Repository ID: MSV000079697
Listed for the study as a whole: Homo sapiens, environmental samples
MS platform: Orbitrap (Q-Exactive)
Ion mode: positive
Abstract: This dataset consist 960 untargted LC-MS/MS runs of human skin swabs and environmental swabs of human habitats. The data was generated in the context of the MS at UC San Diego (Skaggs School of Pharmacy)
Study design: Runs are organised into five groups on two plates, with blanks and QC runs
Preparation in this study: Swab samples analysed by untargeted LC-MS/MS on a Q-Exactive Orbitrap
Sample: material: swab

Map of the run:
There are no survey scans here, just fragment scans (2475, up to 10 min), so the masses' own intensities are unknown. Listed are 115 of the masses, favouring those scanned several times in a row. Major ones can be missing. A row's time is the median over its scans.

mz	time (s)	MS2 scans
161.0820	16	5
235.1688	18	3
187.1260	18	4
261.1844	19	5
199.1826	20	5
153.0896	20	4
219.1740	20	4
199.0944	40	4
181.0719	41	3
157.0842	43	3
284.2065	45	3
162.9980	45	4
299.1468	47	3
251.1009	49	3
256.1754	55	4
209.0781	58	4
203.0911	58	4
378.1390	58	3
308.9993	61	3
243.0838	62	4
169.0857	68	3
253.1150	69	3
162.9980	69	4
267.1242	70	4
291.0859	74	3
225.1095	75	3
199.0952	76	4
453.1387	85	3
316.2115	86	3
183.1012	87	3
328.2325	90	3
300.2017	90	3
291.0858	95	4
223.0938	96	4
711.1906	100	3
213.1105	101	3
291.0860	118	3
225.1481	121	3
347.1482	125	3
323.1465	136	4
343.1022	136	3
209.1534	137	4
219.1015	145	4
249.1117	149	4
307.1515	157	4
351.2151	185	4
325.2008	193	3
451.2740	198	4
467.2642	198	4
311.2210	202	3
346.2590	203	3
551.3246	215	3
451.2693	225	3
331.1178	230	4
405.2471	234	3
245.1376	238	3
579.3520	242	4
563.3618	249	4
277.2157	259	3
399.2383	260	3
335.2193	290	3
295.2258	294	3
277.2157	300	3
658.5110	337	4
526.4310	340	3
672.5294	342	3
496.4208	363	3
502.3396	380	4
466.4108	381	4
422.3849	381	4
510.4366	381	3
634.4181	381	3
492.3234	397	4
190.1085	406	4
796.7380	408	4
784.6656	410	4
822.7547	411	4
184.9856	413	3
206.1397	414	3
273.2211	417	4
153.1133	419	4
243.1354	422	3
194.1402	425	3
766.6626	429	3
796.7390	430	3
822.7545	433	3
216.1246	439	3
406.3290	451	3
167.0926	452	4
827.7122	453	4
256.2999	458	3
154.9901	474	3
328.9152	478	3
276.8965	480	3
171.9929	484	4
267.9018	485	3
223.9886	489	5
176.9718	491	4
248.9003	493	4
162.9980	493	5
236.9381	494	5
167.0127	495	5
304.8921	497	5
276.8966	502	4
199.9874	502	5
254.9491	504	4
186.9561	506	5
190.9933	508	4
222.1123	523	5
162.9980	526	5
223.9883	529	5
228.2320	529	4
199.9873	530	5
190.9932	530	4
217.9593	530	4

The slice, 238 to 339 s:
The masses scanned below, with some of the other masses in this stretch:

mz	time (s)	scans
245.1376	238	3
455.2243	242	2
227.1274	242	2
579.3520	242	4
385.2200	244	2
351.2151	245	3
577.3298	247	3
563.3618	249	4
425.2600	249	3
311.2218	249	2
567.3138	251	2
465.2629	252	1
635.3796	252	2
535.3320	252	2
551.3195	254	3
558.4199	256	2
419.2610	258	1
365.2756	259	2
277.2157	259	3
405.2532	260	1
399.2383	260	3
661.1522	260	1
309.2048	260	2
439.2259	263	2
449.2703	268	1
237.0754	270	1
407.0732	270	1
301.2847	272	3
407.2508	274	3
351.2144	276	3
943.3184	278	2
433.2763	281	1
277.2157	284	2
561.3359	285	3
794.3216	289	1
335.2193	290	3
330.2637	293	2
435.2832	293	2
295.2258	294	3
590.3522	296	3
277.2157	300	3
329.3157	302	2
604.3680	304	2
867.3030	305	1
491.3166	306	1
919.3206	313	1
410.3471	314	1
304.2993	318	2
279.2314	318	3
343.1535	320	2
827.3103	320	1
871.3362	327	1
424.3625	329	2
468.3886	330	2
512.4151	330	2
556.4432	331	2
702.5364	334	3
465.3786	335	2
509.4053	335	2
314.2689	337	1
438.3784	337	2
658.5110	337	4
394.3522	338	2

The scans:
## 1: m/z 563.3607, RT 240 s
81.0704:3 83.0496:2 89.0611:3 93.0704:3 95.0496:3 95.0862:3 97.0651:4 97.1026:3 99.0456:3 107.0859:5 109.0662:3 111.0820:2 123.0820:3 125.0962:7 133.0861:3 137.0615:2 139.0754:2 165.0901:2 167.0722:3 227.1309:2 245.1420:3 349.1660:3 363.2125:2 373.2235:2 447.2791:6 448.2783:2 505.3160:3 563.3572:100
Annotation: By mass alone: 133.0861 C6H13O3+, 107.0859 C8H11+, 97.0651 C6H9O+, 95.0862 C7H11+, 95.0496 C6H7O+, 93.0704 C7H9+, 83.0496 C5H7O+, 81.0704 C6H9+. Possible markers: 133.0861 (polyethylene glycol unit).

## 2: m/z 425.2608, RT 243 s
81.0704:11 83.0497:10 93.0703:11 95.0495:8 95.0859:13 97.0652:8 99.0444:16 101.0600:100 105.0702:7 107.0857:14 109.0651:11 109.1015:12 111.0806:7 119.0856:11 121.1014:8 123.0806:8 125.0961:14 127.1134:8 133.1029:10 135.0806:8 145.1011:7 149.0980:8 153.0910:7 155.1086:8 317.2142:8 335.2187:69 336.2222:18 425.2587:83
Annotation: By mass alone: 145.1011 C11H13+, 135.0806 C9H11O+, 121.1014 C9H13+, 119.0856 C9H11+, 111.0806 C7H11O+, 109.1015 C8H13+, 109.0651 C7H9O+, 107.0857 C8H11+, 105.0702 C8H9+, 101.0600 C5H9O2+, 99.0444 C5H7O2+, 97.0652 C6H9O+, 95.0859 C7H11+, 95.0495 C6H7O+, 93.0703 C7H9+, 83.0497 C5H7O+, 81.0704 C6H9+.

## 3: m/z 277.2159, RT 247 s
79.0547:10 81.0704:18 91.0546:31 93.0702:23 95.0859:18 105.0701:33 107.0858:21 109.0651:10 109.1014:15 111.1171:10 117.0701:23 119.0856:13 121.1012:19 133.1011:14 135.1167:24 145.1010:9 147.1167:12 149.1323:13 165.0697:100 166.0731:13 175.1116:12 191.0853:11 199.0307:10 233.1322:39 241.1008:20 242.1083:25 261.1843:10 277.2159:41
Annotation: The ion is C18H29O2+.
Peaks: 79.0547: C6H7+ | 81.0704: C6H9+ | 91.0546: C7H7+ | 93.0702: C7H9+ | 95.0859: C7H11+ | 105.0701: C8H9+ | 107.0858: C8H11+ | 109.0651: C7H9O+ | 109.1014: C8H13+ | 111.1171: C8H15+ | 117.0701: C9H9+ | 119.0856: C9H11+ | 121.1012: C9H13+ | 133.1011: C10H13+ | 135.1167: C10H15+ | 145.1010: C11H13+ | 147.1167: C11H15+ | 149.1323: C11H17+ | 175.1116: C12H15O+ | 261.1843: C17H25O2+ (loss of CH4) | 277.2159: C18H29O2+ (precursor)

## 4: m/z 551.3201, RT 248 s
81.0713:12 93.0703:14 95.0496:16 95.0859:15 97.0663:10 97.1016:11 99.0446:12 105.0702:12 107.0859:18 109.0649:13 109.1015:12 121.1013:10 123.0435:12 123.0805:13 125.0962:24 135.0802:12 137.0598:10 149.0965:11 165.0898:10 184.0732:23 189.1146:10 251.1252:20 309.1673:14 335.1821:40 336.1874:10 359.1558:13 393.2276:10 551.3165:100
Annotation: By mass alone: 149.0965 C10H13O+, 121.1013 C9H13+, 109.1015 C8H13+, 109.0649 C7H9O+, 107.0859 C8H11+, 105.0702 C8H9+, 99.0446 C5H7O2+, 97.1016 C7H13+, 95.0859 C7H11+, 95.0496 C6H7O+, 93.0703 C7H9+.

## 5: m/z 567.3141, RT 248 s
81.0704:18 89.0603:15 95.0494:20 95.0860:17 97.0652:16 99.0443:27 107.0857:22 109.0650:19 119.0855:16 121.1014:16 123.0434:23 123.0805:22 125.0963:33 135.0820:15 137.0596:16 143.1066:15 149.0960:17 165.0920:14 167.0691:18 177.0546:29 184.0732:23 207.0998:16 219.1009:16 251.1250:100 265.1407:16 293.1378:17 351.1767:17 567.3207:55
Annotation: By mass alone: 121.1014 C9H13+, 119.0855 C9H11+, 109.0650 C7H9O+, 107.0857 C8H11+, 99.0443 C5H7O2+, 97.0652 C6H9O+, 95.0860 C7H11+, 95.0494 C6H7O+, 89.0603 C4H9O2+, 81.0704 C6H9+.

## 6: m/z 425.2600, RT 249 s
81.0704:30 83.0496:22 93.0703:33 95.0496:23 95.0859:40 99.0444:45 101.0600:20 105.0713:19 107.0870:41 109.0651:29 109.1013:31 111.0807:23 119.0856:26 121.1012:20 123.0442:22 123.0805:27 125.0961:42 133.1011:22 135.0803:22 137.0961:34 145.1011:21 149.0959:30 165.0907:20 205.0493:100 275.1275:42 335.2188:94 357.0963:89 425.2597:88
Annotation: By mass alone: 145.1011 C11H13+, 133.1011 C10H13+, 123.0442 C7H7O2+, 121.1012 C9H13+, 119.0856 C9H11+, 111.0807 C7H11O+, 109.1013 C8H13+, 109.0651 C7H9O+, 101.0600 C5H9O2+, 99.0444 C5H7O2+, 95.0859 C7H11+, 95.0496 C6H7O+, 93.0703 C7H9+, 83.0496 C5H7O+, 81.0704 C6H9+.

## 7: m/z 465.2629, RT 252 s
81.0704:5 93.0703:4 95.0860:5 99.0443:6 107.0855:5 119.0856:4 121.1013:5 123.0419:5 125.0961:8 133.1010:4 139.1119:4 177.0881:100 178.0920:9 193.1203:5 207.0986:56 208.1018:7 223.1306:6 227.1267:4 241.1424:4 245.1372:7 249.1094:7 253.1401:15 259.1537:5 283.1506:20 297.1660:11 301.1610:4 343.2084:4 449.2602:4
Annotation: By mass alone: 121.1013 C9H13+, 107.0855 C8H11+, 99.0443 C5H7O2+.

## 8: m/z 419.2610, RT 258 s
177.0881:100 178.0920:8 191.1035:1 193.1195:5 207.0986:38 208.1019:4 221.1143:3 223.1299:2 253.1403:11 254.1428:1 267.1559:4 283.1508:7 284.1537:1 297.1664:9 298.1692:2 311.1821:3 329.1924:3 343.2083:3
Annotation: [M+H]+ of C17H34N6O6; a weak lead is COCCN(COC)c1nc(N(CCOC)COC)nc(N(COC)COC)n1 or something close to it.
Peaks: 193.1195: C8H13N6+ | 253.1403: C9H21N2O6+ | 267.1559: C10H23N2O6+
Ranked candidates for C17H34N6O6 [M+H]+: COCCN(COC)c1nc(N(CCOC)COC)nc(N(COC)COC)n1, p=41% | something else, p=59%

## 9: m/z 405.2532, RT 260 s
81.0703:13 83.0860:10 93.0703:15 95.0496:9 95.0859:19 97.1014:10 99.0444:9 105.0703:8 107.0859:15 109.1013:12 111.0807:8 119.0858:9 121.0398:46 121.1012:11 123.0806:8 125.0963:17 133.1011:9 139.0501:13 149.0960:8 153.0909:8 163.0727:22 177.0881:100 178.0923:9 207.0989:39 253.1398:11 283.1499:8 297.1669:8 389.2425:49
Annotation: By mass alone: 139.0501 C6H7N2O2+, 133.1011 C10H13+, 121.1012 C9H13+, 119.0858 C9H11+, 111.0807 C7H11O+, 109.1013 C8H13+, 107.0859 C8H11+, 105.0703 C8H9+, 99.0444 C5H7O2+, 97.1014 C7H13+, 95.0859 C7H11+, 95.0496 C6H7O+, 93.0703 C7H9+, 83.0860 C6H11+, 81.0703 C6H9+.

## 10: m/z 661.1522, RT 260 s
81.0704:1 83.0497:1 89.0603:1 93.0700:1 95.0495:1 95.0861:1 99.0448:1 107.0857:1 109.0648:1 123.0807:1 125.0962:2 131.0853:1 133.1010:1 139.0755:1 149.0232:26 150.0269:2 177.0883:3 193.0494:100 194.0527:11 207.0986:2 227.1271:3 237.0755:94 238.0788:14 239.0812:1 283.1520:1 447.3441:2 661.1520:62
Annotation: Likely formula C32H30O14 ([M+Na]+, ion C32H30NaO14+). Likely class: Benzene and substituted derivatives.
Peaks: 149.0232: C8H5O3+ | 193.0494: C10H9O4+ | 237.0755: C12H13O5+ | 661.1520: C32H30NaO14+ (precursor)
Ranked candidates for C32H30O14 [M+Na]+: O=C(OCCO)c1ccc(C(=O)OCCOC(=O)c2ccc(C(=O)OCCOC(=O)c3ccc(C(=O)OCCO)cc3)cc2)cc1, p=46% | O=C(OCCO)c1cccc(C(=O)OCCOC(=O)c2ccc(C(=O)OCCOC(=O)c3cccc(C(=O)OCCO)c3)cc2)c1, p=3% | something else, p=51%

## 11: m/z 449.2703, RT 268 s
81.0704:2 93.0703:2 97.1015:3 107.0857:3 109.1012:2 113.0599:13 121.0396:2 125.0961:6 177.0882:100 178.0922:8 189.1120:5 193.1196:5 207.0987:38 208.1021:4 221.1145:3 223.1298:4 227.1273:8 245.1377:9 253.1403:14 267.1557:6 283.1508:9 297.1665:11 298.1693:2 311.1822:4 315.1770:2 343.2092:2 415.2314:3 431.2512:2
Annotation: By mass alone: 113.0599 C6H9O2+.

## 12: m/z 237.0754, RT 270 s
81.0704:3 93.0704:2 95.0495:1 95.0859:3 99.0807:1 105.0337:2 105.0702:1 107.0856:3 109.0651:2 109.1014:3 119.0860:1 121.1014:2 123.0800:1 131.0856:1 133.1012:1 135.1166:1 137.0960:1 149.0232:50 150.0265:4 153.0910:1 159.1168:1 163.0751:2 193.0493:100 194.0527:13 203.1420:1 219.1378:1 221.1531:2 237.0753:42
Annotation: Likely formula C12H12O5 ([M+H]+, ion C12H13O5+).
Peaks: 149.0232: C8H5O3+ (loss of C4H8O2) | 193.0493: C10H9O4+ (loss of C2H4O) | 237.0753: C12H13O5+ (precursor)
Ranked candidates: O=C1OCCOCCOC(=O)c2cccc1c2 as [M+H]+, p=13% | O=C1OCCOCCOC(=O)c2ccc1cc2 as [M+H]+, p=12% | O=C1OCCOCCOC(=O)c2ccccc21 as [M+H]+, p=8% | Bis(2-Hydroxyethyl) terephthalate, O=C(OCCO)c1ccc(C(=O)OCCO)cc1 as [M+H-H2O]+, p=6% | something else, p=61%

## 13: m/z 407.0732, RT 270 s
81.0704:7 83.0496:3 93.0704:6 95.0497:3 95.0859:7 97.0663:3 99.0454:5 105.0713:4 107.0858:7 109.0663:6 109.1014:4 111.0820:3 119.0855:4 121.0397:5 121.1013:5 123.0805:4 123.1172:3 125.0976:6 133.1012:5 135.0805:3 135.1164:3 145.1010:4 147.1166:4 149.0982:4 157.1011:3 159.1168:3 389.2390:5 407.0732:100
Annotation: Tentative composition C20H16NaO8+.

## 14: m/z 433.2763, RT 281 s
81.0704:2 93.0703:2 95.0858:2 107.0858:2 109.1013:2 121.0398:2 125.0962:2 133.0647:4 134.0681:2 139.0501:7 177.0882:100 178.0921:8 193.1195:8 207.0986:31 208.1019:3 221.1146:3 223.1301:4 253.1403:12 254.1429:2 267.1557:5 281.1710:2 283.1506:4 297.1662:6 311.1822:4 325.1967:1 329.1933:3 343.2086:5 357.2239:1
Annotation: Tentative composition C18H37N6O6+.
Peaks: 133.0647: C9H9O+ | 139.0501: C6H7N2O2+ | 177.0882: C7H9N6+ | 193.1195: C8H13N6+ | 253.1403: C9H21N2O6+ | 267.1557: C10H23N2O6+ | 343.2086: C14H27N6O4+ (loss of C4H10O2)
Ranked candidates for C18H36N6O6 [M+H]+: CC(C)OCN(CO)c1nc(N(CO)COC(C)C)nc(N(CO)COC(C)C)n1, p=6% | CCC(CN(COC)c1nc(N(COC)COC)nc(N(COC)COC)n1)OC, p=4% | something else, p=90%

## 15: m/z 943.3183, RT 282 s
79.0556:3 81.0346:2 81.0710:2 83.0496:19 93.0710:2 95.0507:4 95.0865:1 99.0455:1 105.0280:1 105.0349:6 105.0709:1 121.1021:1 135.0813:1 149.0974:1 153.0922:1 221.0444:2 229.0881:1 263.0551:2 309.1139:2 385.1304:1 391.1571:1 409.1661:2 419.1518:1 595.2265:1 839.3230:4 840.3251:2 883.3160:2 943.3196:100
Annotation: By mass alone: 135.0813 C9H11O+, 83.0496 C5H7O+.

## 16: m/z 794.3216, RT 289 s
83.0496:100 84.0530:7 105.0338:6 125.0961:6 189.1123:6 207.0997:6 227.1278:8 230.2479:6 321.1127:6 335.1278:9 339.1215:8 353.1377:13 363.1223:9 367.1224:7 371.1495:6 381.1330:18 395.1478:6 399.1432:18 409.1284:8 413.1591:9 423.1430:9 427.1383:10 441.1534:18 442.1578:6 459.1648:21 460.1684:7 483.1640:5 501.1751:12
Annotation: Tentative composition C38H52NO17+.
Peaks: 83.0496: C5H7O+ | 105.0338: C7H5O+ | 189.1123: C9H17O4+ | 227.1278: C12H19O4+ | 230.2479: C14H32NO+ | 321.1127: C20H17O4+ | 335.1278: C21H19O4+ | 339.1215: C20H19O5+ | 353.1377: C21H21O5+ | 363.1223: C22H19O5+ | 367.1224: C14H23O11+ | 371.1495: C21H23O6+ | 381.1330: C22H21O6+ | 395.1478: C23H23O6+ | 399.1432: C22H23O7+ | 409.1284: C23H21O7+ | 413.1591: C23H25O7+ | 423.1430: C24H23O7+ | 427.1383: C23H23O8+ | 441.1534: C24H25O8+ | 459.1648: C24H27O9+ | 483.1640: C26H27O9+ | 501.1751: C26H29O10+

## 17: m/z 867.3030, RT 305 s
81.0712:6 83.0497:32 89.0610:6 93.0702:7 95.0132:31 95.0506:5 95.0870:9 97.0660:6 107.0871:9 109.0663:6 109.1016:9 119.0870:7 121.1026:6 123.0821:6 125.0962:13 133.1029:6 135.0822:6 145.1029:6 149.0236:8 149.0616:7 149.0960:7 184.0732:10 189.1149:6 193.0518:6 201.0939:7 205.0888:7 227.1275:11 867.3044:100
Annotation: By mass alone: 109.1016 C8H13+, 95.0132 C5H3O2+, 93.0702 C7H9+, 83.0497 C5H7O+.

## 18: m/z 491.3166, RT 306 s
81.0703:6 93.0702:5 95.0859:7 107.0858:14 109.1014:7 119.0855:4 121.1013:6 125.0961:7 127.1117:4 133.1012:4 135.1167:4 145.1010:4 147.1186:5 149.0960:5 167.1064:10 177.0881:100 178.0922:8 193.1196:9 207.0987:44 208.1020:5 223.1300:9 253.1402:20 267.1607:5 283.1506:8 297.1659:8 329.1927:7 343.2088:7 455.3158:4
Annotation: By mass alone: 121.1013 C9H13+, 109.1014 C8H13+, 107.0858 C8H11+, 95.0859 C7H11+, 93.0702 C7H9+, 81.0703 C6H9+.

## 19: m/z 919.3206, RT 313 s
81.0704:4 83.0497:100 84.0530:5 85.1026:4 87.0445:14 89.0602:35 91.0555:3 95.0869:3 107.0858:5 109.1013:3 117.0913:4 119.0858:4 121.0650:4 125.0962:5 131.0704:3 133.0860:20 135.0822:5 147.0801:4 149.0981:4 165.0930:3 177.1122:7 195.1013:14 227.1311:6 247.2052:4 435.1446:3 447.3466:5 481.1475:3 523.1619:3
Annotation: By mass alone: 133.0860 C6H13O3+, 89.0602 C4H9O2+, 87.0445 C4H7O2+, 83.0497 C5H7O+. Possible markers: 133.0860 (polyethylene glycol unit), 89.0602 (polyethylene glycol unit).

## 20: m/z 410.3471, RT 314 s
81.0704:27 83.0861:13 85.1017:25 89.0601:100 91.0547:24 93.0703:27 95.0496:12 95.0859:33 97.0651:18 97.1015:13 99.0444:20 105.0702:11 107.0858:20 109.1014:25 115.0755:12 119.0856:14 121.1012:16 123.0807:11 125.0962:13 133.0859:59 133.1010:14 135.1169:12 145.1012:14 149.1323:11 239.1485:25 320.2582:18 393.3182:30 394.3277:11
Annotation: [M+NH4]+ of C21H44O6; a weak lead is 2-[2-[2-[2-(2-undecoxyethoxy)ethoxy]ethoxy]ethoxy]ethanol, CCCCCCCCCCCOCCOCCOCCOCCOCCO or something close to it. Likely class: Organooxygen compounds.
Peaks: 81.0704: C6H9+ | 83.0861: C6H11+ | 85.1017: C6H13+ | 91.0547: C7H7+ | 93.0703: C7H9+ | 95.0496: C6H7O+ | 95.0859: C7H11+ | 97.0651: C6H9O+ | 97.1015: C7H13+ | 99.0444: C5H7O2+ | 105.0702: C8H9+ | 107.0858: C8H11+ | 109.1014: C8H13+ | 115.0755: C6H11O2+ | 119.0856: C9H11+ | 121.1012: C9H13+ | 133.1010: C10H13+ | 135.1169: C10H15+ | 145.1012: C11H13+ | 149.1323: C11H17+ | 239.1485: C10H23O6+
Ranked candidates for C21H44O6 [M+NH4]+: 2-[2-[2-[2-(2-undecoxyethoxy)ethoxy]ethoxy]ethoxy]ethanol, CCCCCCCCCCCOCCOCCOCCOCCOCCO, p=41% | something else, p=59%

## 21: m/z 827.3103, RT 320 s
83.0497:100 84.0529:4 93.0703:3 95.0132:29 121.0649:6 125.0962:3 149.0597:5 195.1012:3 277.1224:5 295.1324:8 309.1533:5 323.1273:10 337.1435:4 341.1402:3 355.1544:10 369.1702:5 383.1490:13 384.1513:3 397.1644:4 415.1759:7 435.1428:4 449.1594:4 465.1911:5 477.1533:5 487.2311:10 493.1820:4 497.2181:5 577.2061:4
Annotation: Tentative composition C42H51O17+.
Peaks: 83.0497: C5H7O+ | 95.0132: C5H3O2+ | 121.0649: C8H9O+ | 149.0597: C9H9O2+ | 277.1224: C19H17O2+ | 295.1324: C19H19O3+ | 309.1533: C13H25O8+ | 323.1273: C20H19O4+ | 337.1435: C21H21O4+ | 355.1544: C21H23O5+ | 369.1702: C22H25O5+ | 383.1490: C22H23O6+ | 415.1759: C23H27O7+ | 465.1911: C27H29O7+ | 477.1533: C27H25O8+ | 487.2311: C27H35O8+ | 497.2181: C28H33O8+

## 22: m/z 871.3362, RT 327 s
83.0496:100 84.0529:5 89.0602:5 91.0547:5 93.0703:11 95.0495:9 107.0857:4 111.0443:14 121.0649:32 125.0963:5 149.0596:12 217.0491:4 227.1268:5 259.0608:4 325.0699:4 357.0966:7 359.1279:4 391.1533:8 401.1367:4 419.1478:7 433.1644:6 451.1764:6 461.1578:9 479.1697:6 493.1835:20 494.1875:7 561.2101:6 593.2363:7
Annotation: By mass alone: 121.0649 C8H9O+, 111.0443 C6H7O2+, 95.0495 C6H7O+, 93.0703 C7H9+, 83.0496 C5H7O+.

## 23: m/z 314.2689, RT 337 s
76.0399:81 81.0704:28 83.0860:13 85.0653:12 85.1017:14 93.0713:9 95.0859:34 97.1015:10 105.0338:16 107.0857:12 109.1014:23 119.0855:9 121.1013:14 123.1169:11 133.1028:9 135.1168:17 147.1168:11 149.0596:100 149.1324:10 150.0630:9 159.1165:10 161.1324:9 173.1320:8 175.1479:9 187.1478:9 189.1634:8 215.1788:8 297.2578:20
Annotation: The ion is C18H36NO3+.
Peaks: 76.0399: C2H6NO2+ | 81.0704: C6H9+ | 83.0860: C6H11+ | 85.0653: C5H9O+ | 85.1017: C6H13+ | 95.0859: C7H11+ | 97.1015: C7H13+ | 105.0338: C7H5O+ | 107.0857: C8H11+ | 109.1014: C8H13+ | 119.0855: C9H11+ | 121.1013: C9H13+ | 123.1169: C9H15+ | 135.1168: C10H15+ | 147.1168: C11H15+ | 149.1324: C11H17+ | 159.1165: C12H15+ | 161.1324: C12H17+ | 215.1788: C16H23+

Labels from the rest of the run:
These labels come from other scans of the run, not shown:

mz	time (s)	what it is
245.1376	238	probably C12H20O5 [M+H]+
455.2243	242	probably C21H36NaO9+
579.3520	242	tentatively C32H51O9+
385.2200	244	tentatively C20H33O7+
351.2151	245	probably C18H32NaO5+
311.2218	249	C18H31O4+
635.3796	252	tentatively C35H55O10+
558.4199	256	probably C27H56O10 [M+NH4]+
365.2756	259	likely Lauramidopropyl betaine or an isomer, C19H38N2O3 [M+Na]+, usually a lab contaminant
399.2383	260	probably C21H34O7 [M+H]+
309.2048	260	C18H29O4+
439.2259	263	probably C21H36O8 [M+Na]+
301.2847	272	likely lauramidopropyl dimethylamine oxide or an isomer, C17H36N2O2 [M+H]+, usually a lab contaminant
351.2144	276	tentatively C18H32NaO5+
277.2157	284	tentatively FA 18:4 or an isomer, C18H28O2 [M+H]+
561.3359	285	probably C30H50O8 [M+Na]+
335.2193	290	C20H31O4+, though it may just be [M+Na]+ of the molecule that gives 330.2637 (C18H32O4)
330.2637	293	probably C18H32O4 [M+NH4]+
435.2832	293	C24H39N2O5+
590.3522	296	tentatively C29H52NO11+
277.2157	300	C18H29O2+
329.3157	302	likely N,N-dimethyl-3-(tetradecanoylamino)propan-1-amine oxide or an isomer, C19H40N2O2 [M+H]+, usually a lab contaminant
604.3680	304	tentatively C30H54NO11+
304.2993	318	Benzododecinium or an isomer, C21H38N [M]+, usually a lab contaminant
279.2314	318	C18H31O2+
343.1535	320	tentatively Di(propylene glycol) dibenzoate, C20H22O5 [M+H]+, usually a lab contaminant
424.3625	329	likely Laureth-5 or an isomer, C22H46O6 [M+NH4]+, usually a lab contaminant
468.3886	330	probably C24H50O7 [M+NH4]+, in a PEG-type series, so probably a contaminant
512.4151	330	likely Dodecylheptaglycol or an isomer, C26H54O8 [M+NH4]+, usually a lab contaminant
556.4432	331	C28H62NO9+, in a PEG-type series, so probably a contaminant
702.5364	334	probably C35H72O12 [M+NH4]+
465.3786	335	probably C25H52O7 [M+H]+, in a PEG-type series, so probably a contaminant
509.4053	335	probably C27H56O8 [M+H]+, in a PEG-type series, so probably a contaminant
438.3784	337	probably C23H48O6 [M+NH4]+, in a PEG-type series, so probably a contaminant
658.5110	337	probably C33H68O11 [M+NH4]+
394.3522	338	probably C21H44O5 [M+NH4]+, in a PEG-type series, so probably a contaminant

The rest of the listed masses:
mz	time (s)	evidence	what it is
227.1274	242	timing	probably [M+H-H2O]+ of the molecule that gives 245.1376 (C12H20O5)
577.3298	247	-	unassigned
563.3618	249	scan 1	unassigned
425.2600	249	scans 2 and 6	unassigned
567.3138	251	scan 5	unassigned
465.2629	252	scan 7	unassigned
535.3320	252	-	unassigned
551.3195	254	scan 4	unassigned
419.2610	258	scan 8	tentatively COCCN(COC)c1nc(N(CCOC)COC)nc(N(COC)COC)n1 or an isomer, C17H34N6O6 [M+H]+, usually a lab contaminant
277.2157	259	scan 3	C18H29O2+
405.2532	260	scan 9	unassigned
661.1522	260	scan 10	probably C32H30O14 [M+Na]+
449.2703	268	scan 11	unassigned
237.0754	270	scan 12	probably C12H12O5 [M+H]+
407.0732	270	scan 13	tentatively C20H16NaO8+
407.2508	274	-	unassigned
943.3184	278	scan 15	unassigned
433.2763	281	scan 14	tentatively C18H37N6O6+
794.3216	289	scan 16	tentatively C38H52NO17+
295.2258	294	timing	probably [M+H-H2O]+ of the molecule that gives 330.2637 (C18H32O4)
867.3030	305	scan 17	unassigned
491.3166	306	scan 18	unassigned
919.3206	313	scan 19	unassigned
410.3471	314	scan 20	tentatively 2-[2-[2-[2-(2-undecoxyethoxy)ethoxy]ethoxy]ethoxy]ethanol or an isomer, C21H44O6 [M+NH4]+, usually a lab contaminant
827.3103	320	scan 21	tentatively C42H51O17+
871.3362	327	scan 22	unassigned
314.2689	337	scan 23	C18H36NO3+

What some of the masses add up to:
- At 238 s, 2 masses probably come from one molecule, C12H20O5: 245.1376 [M+H]+ and 227.1274 [M+H-H2O]+.
- At 293 s, 2 masses probably come from one molecule, C18H32O4: 330.2637 [M+NH4]+ and 295.2258 [M+H-H2O]+.